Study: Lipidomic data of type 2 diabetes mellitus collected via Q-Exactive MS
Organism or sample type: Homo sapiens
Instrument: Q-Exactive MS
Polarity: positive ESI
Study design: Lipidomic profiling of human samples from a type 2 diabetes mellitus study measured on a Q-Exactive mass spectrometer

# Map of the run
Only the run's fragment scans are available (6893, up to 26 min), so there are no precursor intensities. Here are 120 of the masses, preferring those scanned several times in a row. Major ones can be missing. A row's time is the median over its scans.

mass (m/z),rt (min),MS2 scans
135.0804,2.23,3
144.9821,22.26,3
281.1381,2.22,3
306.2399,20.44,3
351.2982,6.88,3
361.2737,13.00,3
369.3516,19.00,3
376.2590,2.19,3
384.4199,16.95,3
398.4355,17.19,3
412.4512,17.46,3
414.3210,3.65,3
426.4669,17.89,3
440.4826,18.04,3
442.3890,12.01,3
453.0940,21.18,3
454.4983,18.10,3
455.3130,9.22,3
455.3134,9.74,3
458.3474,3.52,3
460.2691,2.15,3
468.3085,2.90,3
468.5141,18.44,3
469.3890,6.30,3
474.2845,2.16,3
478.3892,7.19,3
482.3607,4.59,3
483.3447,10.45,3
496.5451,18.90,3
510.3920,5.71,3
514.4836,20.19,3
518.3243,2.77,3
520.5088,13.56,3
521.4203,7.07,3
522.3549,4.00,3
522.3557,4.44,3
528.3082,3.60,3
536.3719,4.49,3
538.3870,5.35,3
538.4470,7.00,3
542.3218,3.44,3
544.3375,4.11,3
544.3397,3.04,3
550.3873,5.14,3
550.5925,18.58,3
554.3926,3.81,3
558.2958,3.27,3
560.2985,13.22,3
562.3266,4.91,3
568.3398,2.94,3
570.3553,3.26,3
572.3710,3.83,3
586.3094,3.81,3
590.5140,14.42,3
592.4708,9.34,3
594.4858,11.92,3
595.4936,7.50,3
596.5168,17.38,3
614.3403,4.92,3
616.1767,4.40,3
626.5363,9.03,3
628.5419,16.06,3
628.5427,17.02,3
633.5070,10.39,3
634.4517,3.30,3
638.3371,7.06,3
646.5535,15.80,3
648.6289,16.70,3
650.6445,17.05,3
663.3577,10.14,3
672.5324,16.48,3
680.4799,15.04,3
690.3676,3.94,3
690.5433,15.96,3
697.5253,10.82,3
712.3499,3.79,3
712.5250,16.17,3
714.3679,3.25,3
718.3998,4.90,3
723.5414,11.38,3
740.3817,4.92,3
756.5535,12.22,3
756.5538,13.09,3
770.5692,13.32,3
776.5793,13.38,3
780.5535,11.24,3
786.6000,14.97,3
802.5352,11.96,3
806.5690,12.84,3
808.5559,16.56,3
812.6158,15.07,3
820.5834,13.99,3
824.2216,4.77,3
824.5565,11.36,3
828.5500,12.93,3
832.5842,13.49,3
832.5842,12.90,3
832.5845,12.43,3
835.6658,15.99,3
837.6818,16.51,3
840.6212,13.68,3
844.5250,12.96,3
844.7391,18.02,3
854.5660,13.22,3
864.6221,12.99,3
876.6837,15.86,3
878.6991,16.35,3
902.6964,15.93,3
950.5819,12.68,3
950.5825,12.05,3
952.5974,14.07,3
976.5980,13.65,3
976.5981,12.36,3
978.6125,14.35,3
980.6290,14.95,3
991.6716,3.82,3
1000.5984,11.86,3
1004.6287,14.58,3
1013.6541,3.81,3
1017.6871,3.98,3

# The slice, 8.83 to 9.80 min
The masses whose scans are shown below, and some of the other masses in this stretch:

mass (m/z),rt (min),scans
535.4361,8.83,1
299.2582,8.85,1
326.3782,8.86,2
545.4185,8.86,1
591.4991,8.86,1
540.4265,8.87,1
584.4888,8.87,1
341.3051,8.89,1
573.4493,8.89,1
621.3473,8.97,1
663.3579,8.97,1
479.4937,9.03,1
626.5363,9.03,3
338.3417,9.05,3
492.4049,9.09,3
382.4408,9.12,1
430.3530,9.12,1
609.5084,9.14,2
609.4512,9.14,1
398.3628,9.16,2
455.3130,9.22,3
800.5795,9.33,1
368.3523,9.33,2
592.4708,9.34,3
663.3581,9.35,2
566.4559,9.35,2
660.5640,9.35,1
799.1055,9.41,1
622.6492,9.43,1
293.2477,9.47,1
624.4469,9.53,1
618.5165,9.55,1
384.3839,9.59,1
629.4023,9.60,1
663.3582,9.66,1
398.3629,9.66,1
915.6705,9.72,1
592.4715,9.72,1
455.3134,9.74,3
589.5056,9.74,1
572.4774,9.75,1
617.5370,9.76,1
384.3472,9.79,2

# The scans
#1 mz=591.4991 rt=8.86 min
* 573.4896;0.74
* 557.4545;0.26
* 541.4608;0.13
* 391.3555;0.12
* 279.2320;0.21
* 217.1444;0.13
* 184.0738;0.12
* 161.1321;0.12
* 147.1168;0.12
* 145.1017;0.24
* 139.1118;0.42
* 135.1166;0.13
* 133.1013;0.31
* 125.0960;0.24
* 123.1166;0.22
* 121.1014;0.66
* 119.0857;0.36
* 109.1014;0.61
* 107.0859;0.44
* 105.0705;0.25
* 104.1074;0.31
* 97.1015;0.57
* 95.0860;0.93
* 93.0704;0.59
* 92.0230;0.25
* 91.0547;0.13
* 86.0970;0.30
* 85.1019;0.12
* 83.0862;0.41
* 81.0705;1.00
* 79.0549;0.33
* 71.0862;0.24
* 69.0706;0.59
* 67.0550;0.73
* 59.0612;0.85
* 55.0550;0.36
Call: Losses from the precursor: H2O to 573.4896. Fragments with one fitting formula: 147.1168 C11H15+, 145.1017 C11H13+, 139.1118 C9H15O+, 133.1013 C10H13+, 125.0960 C8H13O+, 121.1014 C9H13+, 119.0857 C9H11+, 109.1014 C8H13+, 107.0859 C8H11+, 105.0705 C8H9+, 104.1074 C5H14NO+, 97.1015 C7H13+, 95.0860 C7H11+, 93.0704 C7H9+, 91.0547 C7H7+, 86.0970 C5H12N+, 85.1019 C6H13+, 83.0862 C6H11+, 81.0705 C6H9+, 79.0549 C6H7+, 71.0862 C5H11+, 69.0706 C5H9+, 67.0550 C5H7+, 55.0550 C4H7+. Possible markers: 104.1074 (choline). Formula: undetermined. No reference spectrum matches.

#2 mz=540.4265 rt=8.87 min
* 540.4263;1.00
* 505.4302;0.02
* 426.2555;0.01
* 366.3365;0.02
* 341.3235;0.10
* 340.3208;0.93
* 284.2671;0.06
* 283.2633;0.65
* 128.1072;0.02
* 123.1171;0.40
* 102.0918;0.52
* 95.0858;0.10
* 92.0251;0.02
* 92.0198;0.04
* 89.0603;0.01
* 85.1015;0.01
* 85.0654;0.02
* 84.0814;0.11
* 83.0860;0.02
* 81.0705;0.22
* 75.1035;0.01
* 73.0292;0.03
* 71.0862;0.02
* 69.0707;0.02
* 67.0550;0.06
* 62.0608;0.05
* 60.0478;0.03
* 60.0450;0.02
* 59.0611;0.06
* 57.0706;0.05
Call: Likely formula C31H57NO6 ([M+H]+, ion C31H58NO6+). Likely class: Fatty Acyls.
Ranked candidates for C31H57NO6 [M+H]+: CCCCCCCCCCCCCCCC(=O)OCCN1C(C)(C)CC(OC(=O)CCC(=O)O)CC1(C)C (in silico) 0.23 | something else 0.77
Peak assignments: 540.4263 precursor | 340.3208 C21H42NO2+ | 283.2633 C18H35O2+ | 123.1171 C9H15+ | 102.0918 C5H12NO+ | 95.0858 C7H11+ | 84.0814 C5H10N+ | 81.0705 C6H9+ | 67.0550 C5H7+ | 62.0608 C2H8NO+ | 57.0706 C4H9+

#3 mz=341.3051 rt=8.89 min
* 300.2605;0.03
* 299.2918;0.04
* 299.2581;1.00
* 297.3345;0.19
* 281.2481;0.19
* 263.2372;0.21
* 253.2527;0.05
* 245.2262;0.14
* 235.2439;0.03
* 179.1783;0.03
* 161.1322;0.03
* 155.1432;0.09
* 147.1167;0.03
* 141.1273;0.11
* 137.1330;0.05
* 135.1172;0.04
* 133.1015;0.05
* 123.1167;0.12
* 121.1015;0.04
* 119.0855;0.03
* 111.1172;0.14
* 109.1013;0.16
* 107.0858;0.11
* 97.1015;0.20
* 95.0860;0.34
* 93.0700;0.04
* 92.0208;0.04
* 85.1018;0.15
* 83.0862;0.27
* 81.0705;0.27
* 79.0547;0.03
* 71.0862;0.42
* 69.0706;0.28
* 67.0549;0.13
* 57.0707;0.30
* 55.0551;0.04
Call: Likely formula C21H40O3 ([M+H]+, ion C21H41O3+).
Peak assignments: 299.2581 C18H35O3+ (loss of C3H6) | 281.2481 C18H33O2+ (loss of C3H8O) | 263.2372 C18H31O+ | 253.2527 C17H33O+ (loss of C4H8O2) | 245.2262 C18H29+ | 155.1432 C10H19O+ (loss of C11H22O2) | 141.1273 C9H17O+ | 137.1330 C10H17+ | 135.1172 C10H15+ | 133.1015 C10H13+ | 123.1167 C9H15+ | 111.1172 C8H15+ | 109.1013 C8H13+ | 107.0858 C8H11+ | 97.1015 C7H13+ | 95.0860 C7H11+ | 93.0700 C7H9+ | 85.1018 C6H13+ | 83.0862 C6H11+ | 81.0705 C6H9+ | 71.0862 C5H11+ | 69.0706 C5H9+ | 67.0549 C5H7+ | 57.0707 C4H9+ | 55.0551 C4H7+

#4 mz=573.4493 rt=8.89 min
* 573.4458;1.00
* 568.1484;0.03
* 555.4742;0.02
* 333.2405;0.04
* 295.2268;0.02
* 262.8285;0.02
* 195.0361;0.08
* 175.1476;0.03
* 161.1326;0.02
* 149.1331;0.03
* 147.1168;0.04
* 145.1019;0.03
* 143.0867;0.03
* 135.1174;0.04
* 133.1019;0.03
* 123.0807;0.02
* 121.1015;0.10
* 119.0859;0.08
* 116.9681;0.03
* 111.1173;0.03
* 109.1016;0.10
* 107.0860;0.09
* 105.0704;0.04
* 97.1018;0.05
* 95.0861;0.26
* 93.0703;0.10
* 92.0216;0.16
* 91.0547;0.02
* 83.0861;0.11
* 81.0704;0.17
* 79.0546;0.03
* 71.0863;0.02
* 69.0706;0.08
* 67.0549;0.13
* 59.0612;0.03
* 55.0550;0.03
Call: Fragments with one fitting formula: 161.1326 C12H17+, 149.1331 C11H17+, 147.1168 C11H15+, 145.1019 C11H13+, 135.1174 C10H15+, 133.1019 C10H13+, 123.0807 C8H11O+, 121.1015 C9H13+, 119.0859 C9H11+, 111.1173 C8H15+, 109.1016 C8H13+, 107.0860 C8H11+, 105.0704 C8H9+, 97.1018 C7H13+, 95.0861 C7H11+, 93.0703 C7H9+, 91.0547 C7H7+, 83.0861 C6H11+, 81.0704 C6H9+, 79.0546 C6H7+, 71.0863 C5H11+, 69.0706 C5H9+, 67.0549 C5H7+, 55.0550 C4H7+. Candidate ion formulas, none certain: C31H61N2O7+ 0.12. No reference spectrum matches.

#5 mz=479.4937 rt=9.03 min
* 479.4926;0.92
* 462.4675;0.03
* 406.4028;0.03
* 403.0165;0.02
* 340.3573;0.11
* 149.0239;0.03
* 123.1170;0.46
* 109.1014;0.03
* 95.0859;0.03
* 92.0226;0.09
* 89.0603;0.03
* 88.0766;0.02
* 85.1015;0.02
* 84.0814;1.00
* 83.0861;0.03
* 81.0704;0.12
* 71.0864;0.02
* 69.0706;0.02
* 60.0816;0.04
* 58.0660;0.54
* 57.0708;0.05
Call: Likely formula C31H62N2O ([M+H]+, ion C31H63N2O+).
Ranked candidates for C31H62N2O [M+H]+: CCCCCCCCCCCCCCCCCCCCCC(=O)NC1CC(C)(C)NC(C)(C)C1 (in silico) 0.19 | something else 0.81
Peak assignments: 479.4926 precursor | 340.3573 C22H46NO+ (loss of C9H17N) | 123.1170 C9H15+ | 84.0814 C5H10N+ | 81.0704 C6H9+ | 60.0816 C3H10N+ | 58.0660 C3H8N+ | 57.0708 C4H9+

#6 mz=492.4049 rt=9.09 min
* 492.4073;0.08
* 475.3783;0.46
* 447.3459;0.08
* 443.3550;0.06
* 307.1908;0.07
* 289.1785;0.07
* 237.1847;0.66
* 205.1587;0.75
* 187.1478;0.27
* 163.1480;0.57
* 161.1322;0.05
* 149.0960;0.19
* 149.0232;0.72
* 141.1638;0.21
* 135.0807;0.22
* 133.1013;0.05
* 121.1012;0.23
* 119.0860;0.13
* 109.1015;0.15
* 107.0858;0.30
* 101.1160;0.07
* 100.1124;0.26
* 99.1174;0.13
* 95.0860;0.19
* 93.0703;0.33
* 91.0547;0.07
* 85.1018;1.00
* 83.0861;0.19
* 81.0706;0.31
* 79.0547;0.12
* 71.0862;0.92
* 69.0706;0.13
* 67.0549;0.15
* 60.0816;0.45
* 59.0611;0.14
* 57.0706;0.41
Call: Composition C30H54NO4+; not identified further.
Peak assignments: 492.4073 precursor | 475.3783 C30H51O4+ (loss of NH3) | 307.1908 C18H27O4+ (loss of C12H27N) | 237.1847 C15H25O2+ | 205.1587 C14H21O+ | 187.1478 C14H19+ | 163.1480 C12H19+ | 161.1322 C12H17+ | 149.0960 C10H13O+ | 149.0232 C8H5O3+ | 141.1638 C10H21+ | 135.0807 C9H11O+ | 133.1013 C10H13+ | 121.1012 C9H13+ | 119.0860 C9H11+ | 109.1015 C8H13+ | 107.0858 C8H11+ | 99.1174 C7H15+ | 95.0860 C7H11+ | 93.0703 C7H9+ | 91.0547 C7H7+ | 85.1018 C6H13+ | 83.0861 C6H11+ | 81.0706 C6H9+ | 79.0547 C6H7+ | 71.0862 C5H11+ | 69.0706 C5H9+ | 67.0549 C5H7+ | 57.0706 C4H9+

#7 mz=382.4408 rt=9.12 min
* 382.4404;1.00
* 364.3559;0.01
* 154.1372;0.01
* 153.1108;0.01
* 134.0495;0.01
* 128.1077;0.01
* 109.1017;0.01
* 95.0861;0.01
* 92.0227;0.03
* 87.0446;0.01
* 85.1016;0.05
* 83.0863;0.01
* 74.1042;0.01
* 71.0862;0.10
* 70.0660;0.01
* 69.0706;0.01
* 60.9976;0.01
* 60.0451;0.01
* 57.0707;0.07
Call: Composition C26H56N+; not identified further. Likely class: Organonitrogen compounds.
Peak assignments: 382.4404 precursor | 85.1016 C6H13+ | 83.0863 C6H11+ | 71.0862 C5H11+ | 69.0706 C5H9+ | 57.0707 C4H9+

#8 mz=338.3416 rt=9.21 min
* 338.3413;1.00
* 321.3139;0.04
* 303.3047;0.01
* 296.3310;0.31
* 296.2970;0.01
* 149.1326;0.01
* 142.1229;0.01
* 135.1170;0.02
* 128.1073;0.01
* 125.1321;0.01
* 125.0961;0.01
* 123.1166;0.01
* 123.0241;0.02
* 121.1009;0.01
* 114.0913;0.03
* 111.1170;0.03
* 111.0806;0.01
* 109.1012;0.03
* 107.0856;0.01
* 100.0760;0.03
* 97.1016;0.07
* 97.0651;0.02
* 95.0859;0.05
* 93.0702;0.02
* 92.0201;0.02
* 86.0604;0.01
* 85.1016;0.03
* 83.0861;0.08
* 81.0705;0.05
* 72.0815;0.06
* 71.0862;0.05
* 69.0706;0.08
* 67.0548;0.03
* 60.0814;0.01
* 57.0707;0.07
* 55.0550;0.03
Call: Composition C22H44NO+; not identified further.
Peak assignments: 338.3413 precursor | 296.3310 C20H42N+ (loss of C2H2O) | 135.1170 C10H15+ | 114.0913 C6H12NO+ | 111.1170 C8H15+ | 109.1012 C8H13+ | 100.0760 C5H10NO+ | 97.1016 C7H13+ | 97.0651 C6H9O+ | 95.0859 C7H11+ | 93.0702 C7H9+ | 85.1016 C6H13+ | 83.0861 C6H11+ | 81.0705 C6H9+ | 72.0815 C4H10N+ | 71.0862 C5H11+ | 69.0706 C5H9+ | 67.0548 C5H7+ | 57.0707 C4H9+ | 55.0550 C4H7+

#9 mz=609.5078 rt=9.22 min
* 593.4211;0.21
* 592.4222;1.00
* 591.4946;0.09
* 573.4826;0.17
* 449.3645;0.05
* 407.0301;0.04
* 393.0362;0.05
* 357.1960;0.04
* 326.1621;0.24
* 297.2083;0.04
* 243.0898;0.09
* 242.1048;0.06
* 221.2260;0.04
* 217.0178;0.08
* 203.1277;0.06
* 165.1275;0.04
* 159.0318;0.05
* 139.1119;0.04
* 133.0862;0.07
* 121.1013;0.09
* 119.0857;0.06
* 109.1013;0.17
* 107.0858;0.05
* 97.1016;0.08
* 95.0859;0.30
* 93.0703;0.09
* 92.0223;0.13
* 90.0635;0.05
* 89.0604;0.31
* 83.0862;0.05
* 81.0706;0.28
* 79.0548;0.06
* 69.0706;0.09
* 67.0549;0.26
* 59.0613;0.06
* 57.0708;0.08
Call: Best ion formula, uncertain: C37H69O6+. Some main peaks are unassigned, so the spectrum may be mixed.

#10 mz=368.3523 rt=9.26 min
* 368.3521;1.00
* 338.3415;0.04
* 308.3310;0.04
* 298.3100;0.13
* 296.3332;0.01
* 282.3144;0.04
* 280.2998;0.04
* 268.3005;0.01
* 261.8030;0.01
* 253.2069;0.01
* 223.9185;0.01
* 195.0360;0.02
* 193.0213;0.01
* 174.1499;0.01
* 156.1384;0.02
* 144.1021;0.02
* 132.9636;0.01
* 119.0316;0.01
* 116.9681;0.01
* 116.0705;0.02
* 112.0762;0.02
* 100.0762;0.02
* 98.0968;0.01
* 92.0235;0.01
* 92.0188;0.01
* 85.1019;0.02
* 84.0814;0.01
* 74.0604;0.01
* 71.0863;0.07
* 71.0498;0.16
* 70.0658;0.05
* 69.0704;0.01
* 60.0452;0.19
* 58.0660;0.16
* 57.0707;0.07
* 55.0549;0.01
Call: Composition C23H46NO2+; not identified further.
Peak assignments: 368.3521 precursor | 308.3310 C21H42N+ (loss of C2H4O2) | 280.2998 C19H38N+ (loss of C4H8O2) | 268.3005 C18H38N+ (loss of C5H8O2) | 174.1499 C9H20NO2+ (loss of C14H26) | 156.1384 C9H18NO+ | 144.1021 C7H14NO2+ | 116.0705 C5H10NO2+ | 112.0762 C6H10NO+ | 100.0762 C5H10NO+ | 98.0968 C6H12N+ | 85.1019 C6H13+ | 84.0814 C5H10N+ | 74.0604 C3H8NO+ | 71.0863 C5H11+ | 71.0498 C4H7O+ | 70.0658 C4H8N+ | 69.0704 C5H9+ | 60.0452 C2H6NO+ | 58.0660 C3H8N+ | 57.0707 C4H9+ | 55.0549 C4H7+

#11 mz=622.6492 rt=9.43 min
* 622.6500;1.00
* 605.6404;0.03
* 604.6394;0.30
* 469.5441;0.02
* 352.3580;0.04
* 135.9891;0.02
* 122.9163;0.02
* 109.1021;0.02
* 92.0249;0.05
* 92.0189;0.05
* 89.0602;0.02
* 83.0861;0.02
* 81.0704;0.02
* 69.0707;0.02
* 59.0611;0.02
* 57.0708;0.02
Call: Composition C41H84NO2+; not identified further.
Peak assignments: 622.6500 precursor | 604.6394 C41H82NO+ (loss of H2O) | 352.3580 C23H46NO+ | 109.1021 C8H13+ | 83.0861 C6H11+ | 81.0704 C6H9+ | 69.0707 C5H9+ | 57.0708 C4H9+

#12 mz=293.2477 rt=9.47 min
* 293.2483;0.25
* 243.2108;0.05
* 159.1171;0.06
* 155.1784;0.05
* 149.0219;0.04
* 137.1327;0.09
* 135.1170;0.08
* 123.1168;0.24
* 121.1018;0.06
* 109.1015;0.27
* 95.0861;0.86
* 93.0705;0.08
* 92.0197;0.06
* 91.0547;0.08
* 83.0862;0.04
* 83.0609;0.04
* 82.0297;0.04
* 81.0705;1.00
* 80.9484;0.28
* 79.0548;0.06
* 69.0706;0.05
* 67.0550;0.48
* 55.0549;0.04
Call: Likely the lipid FA 18:3 methyl ester (C19H32O2, [M+H]+).
Peak assignments: 293.2483 precursor | 243.2108 C18H27+ | 159.1171 C12H15+ | 137.1327 C10H17+ (loss of C9H16O2) | 135.1170 C10H15+ (loss of C9H18O2) | 123.1168 C9H15+ (loss of C10H18O2) | 121.1018 C9H13+ (loss of C10H20O2) | 109.1015 C8H13+ (loss of C11H20O2) | 95.0861 C7H11+ (loss of C12H22O2) | 93.0705 C7H9+ | 91.0547 C7H7+ | 83.0862 C6H11+ | 81.0705 C6H9+ | 79.0548 C6H7+ | 69.0706 C5H9+ | 67.0550 C5H7+ | 55.0549 C4H7+

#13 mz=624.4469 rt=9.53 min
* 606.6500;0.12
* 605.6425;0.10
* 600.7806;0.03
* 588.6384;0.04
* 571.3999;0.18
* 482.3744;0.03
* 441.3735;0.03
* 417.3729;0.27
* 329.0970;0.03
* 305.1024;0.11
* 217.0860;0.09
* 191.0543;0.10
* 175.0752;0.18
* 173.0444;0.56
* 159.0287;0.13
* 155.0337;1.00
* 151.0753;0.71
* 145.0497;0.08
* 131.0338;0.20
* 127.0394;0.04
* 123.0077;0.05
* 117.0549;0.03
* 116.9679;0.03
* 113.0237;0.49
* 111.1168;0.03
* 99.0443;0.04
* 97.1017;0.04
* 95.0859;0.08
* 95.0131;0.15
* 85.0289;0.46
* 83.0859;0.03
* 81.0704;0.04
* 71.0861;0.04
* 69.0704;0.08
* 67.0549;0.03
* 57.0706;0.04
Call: Likely formula C35H58O8 ([M+NH4]+, ion C35H62NO8+). Likely class: Prenol lipids.
Peak assignments: 571.3999 C35H55O6+ (loss of 2 H2O + NH3) | 417.3729 C28H49O2+ | 305.1024 C16H17O6+ | 217.0860 C13H13O3+ | 175.0752 C11H11O2+ | 173.0444 C7H9O5+ | 159.0287 C6H7O5+ | 155.0337 C7H7O4+ | 151.0753 C9H11O2+ | 145.0497 C6H9O4+ | 131.0338 C5H7O4+ | 127.0394 C6H7O3+ | 113.0237 C5H5O3+ | 99.0443 C5H7O2+ | 95.0859 C7H11+ | 95.0131 C5H3O2+ | 85.0289 C4H5O2+ | 71.0861 C5H11+ | 69.0704 C5H9+ | 57.0706 C4H9+

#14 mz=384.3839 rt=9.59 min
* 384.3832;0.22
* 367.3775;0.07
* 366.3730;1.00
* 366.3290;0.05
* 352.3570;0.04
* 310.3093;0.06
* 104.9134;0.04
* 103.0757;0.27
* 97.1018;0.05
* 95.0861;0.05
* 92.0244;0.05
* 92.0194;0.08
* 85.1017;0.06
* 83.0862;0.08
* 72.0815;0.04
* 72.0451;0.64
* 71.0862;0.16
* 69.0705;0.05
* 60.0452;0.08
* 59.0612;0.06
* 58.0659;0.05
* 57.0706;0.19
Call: Likely formula C24H49NO2 ([M+H]+, ion C24H50NO2+).
Peak assignments: 384.3832 precursor | 366.3730 C24H48NO+ (loss of H2O) | 103.0757 C5H11O2+ | 97.1018 C7H13+ | 95.0861 C7H11+ | 85.1017 C6H13+ | 83.0862 C6H11+ | 72.0815 C4H10N+ | 72.0451 C3H6NO+ | 71.0862 C5H11+ | 69.0705 C5H9+ | 60.0452 C2H6NO+ | 58.0659 C3H8N+ | 57.0706 C4H9+

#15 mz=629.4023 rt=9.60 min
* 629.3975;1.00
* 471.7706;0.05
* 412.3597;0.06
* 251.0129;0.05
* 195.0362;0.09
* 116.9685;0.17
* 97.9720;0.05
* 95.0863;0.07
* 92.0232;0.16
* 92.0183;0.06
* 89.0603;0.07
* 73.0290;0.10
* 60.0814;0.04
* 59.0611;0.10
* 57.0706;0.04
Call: Elutes with scan 13, and together they fit one molecule, C35H58O8, as [M+NH4]+ there and [M+Na]+ here. Without that clue: Fragments with one fitting formula: 95.0863 C7H11+, 89.0603 C4H9O2+, 73.0290 C3H5O2+, 60.0814 C3H10N+, 59.0611 C2H7N2+, 57.0706 C4H9+. Possible markers: 89.0603 (polyethylene glycol unit). Formula: undetermined. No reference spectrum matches.

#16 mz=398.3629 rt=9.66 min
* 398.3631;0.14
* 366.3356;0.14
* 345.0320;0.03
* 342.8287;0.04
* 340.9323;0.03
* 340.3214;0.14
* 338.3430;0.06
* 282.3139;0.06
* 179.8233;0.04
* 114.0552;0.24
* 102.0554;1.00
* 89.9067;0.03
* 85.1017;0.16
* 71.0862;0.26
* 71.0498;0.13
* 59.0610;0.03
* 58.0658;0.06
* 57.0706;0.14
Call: Likely formula C24H47NO3 ([M+H]+, ion C24H48NO3+).
Peak assignments: 398.3631 precursor | 340.3214 C21H42NO2+ (loss of C3H6O) | 338.3430 C22H44NO+ (loss of C2H4O2) | 114.0552 C5H8NO2+ | 102.0554 C4H8NO2+ | 85.1017 C6H13+ | 71.0862 C5H11+ | 71.0498 C4H7O+ | 58.0658 C3H8N+ | 57.0706 C4H9+

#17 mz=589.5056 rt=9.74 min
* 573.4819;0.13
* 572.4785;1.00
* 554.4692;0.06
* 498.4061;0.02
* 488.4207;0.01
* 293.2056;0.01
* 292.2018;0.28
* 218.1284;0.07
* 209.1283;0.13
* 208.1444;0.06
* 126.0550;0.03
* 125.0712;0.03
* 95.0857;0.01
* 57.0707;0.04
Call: Best ion formula, uncertain: C35H65N4O3+. Likely class: Benzene and substituted derivatives.
Peak assignments: 572.4785 C35H62N3O3+ (loss of NH3) | 554.4692 C35H60N3O2+ (loss of H2O + NH3) | 292.2018 C16H26N3O2+ | 209.1283 C11H17N2O2+ | 208.1444 C11H18N3O+ | 57.0707 C4H9+

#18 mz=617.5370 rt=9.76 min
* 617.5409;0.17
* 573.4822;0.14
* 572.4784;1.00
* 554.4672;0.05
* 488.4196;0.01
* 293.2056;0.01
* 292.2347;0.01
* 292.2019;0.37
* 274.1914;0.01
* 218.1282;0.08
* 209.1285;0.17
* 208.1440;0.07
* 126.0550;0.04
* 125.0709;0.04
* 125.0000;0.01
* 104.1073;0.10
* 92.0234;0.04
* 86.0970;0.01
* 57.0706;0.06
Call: Fragments with one fitting formula: 104.1073 C5H14NO+, 57.0706 C4H9+. Formula: undetermined. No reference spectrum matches.

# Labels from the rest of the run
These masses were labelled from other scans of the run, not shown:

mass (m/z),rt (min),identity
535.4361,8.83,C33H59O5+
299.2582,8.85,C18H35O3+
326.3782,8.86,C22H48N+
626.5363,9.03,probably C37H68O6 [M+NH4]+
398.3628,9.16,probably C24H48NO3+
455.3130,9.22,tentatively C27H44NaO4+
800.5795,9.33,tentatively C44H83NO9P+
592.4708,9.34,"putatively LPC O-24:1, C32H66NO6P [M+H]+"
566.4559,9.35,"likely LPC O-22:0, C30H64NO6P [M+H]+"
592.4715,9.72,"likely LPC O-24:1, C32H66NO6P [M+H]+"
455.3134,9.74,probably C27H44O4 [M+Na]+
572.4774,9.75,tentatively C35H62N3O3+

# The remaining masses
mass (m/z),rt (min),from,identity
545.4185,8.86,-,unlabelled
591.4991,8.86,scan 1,unlabelled
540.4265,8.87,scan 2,probably C31H57NO6 [M+H]+
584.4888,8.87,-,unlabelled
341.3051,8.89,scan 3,probably C21H40O3 [M+H]+
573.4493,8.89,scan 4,unlabelled
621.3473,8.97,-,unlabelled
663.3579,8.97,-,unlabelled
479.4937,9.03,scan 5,probably C31H62N2O [M+H]+
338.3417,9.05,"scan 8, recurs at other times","C22H44NO+ (perhaps background, or a peak's tail)"
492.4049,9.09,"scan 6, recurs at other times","C30H54NO4+ (perhaps background, or a peak's tail)"
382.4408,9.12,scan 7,C26H56N+
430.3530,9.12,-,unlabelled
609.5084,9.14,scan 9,tentatively C37H69O6+ (the spectrum may be mixed)
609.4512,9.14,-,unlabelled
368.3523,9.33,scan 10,C23H46NO2+
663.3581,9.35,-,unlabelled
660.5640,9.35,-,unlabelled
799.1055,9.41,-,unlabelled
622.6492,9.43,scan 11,C41H84NO2+
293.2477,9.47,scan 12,"likely FA 18:3 methyl ester, C19H32O2 [M+H]+"
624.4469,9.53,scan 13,probably C35H58O8 [M+NH4]+
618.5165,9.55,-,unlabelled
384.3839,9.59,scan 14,probably C24H49NO2 [M+H]+
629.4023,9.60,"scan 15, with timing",probably [M+Na]+ of the molecule that gives 624.4469 (C35H58O8)
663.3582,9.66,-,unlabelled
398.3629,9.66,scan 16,probably C24H47NO3 [M+H]+
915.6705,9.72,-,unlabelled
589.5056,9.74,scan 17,tentatively C35H65N4O3+
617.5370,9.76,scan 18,unlabelled
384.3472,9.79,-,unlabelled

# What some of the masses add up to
- At 9.53 min, 2 masses probably come from one molecule, C35H58O8: 624.4469 [M+NH4]+ and 629.4023 [M+Na]+.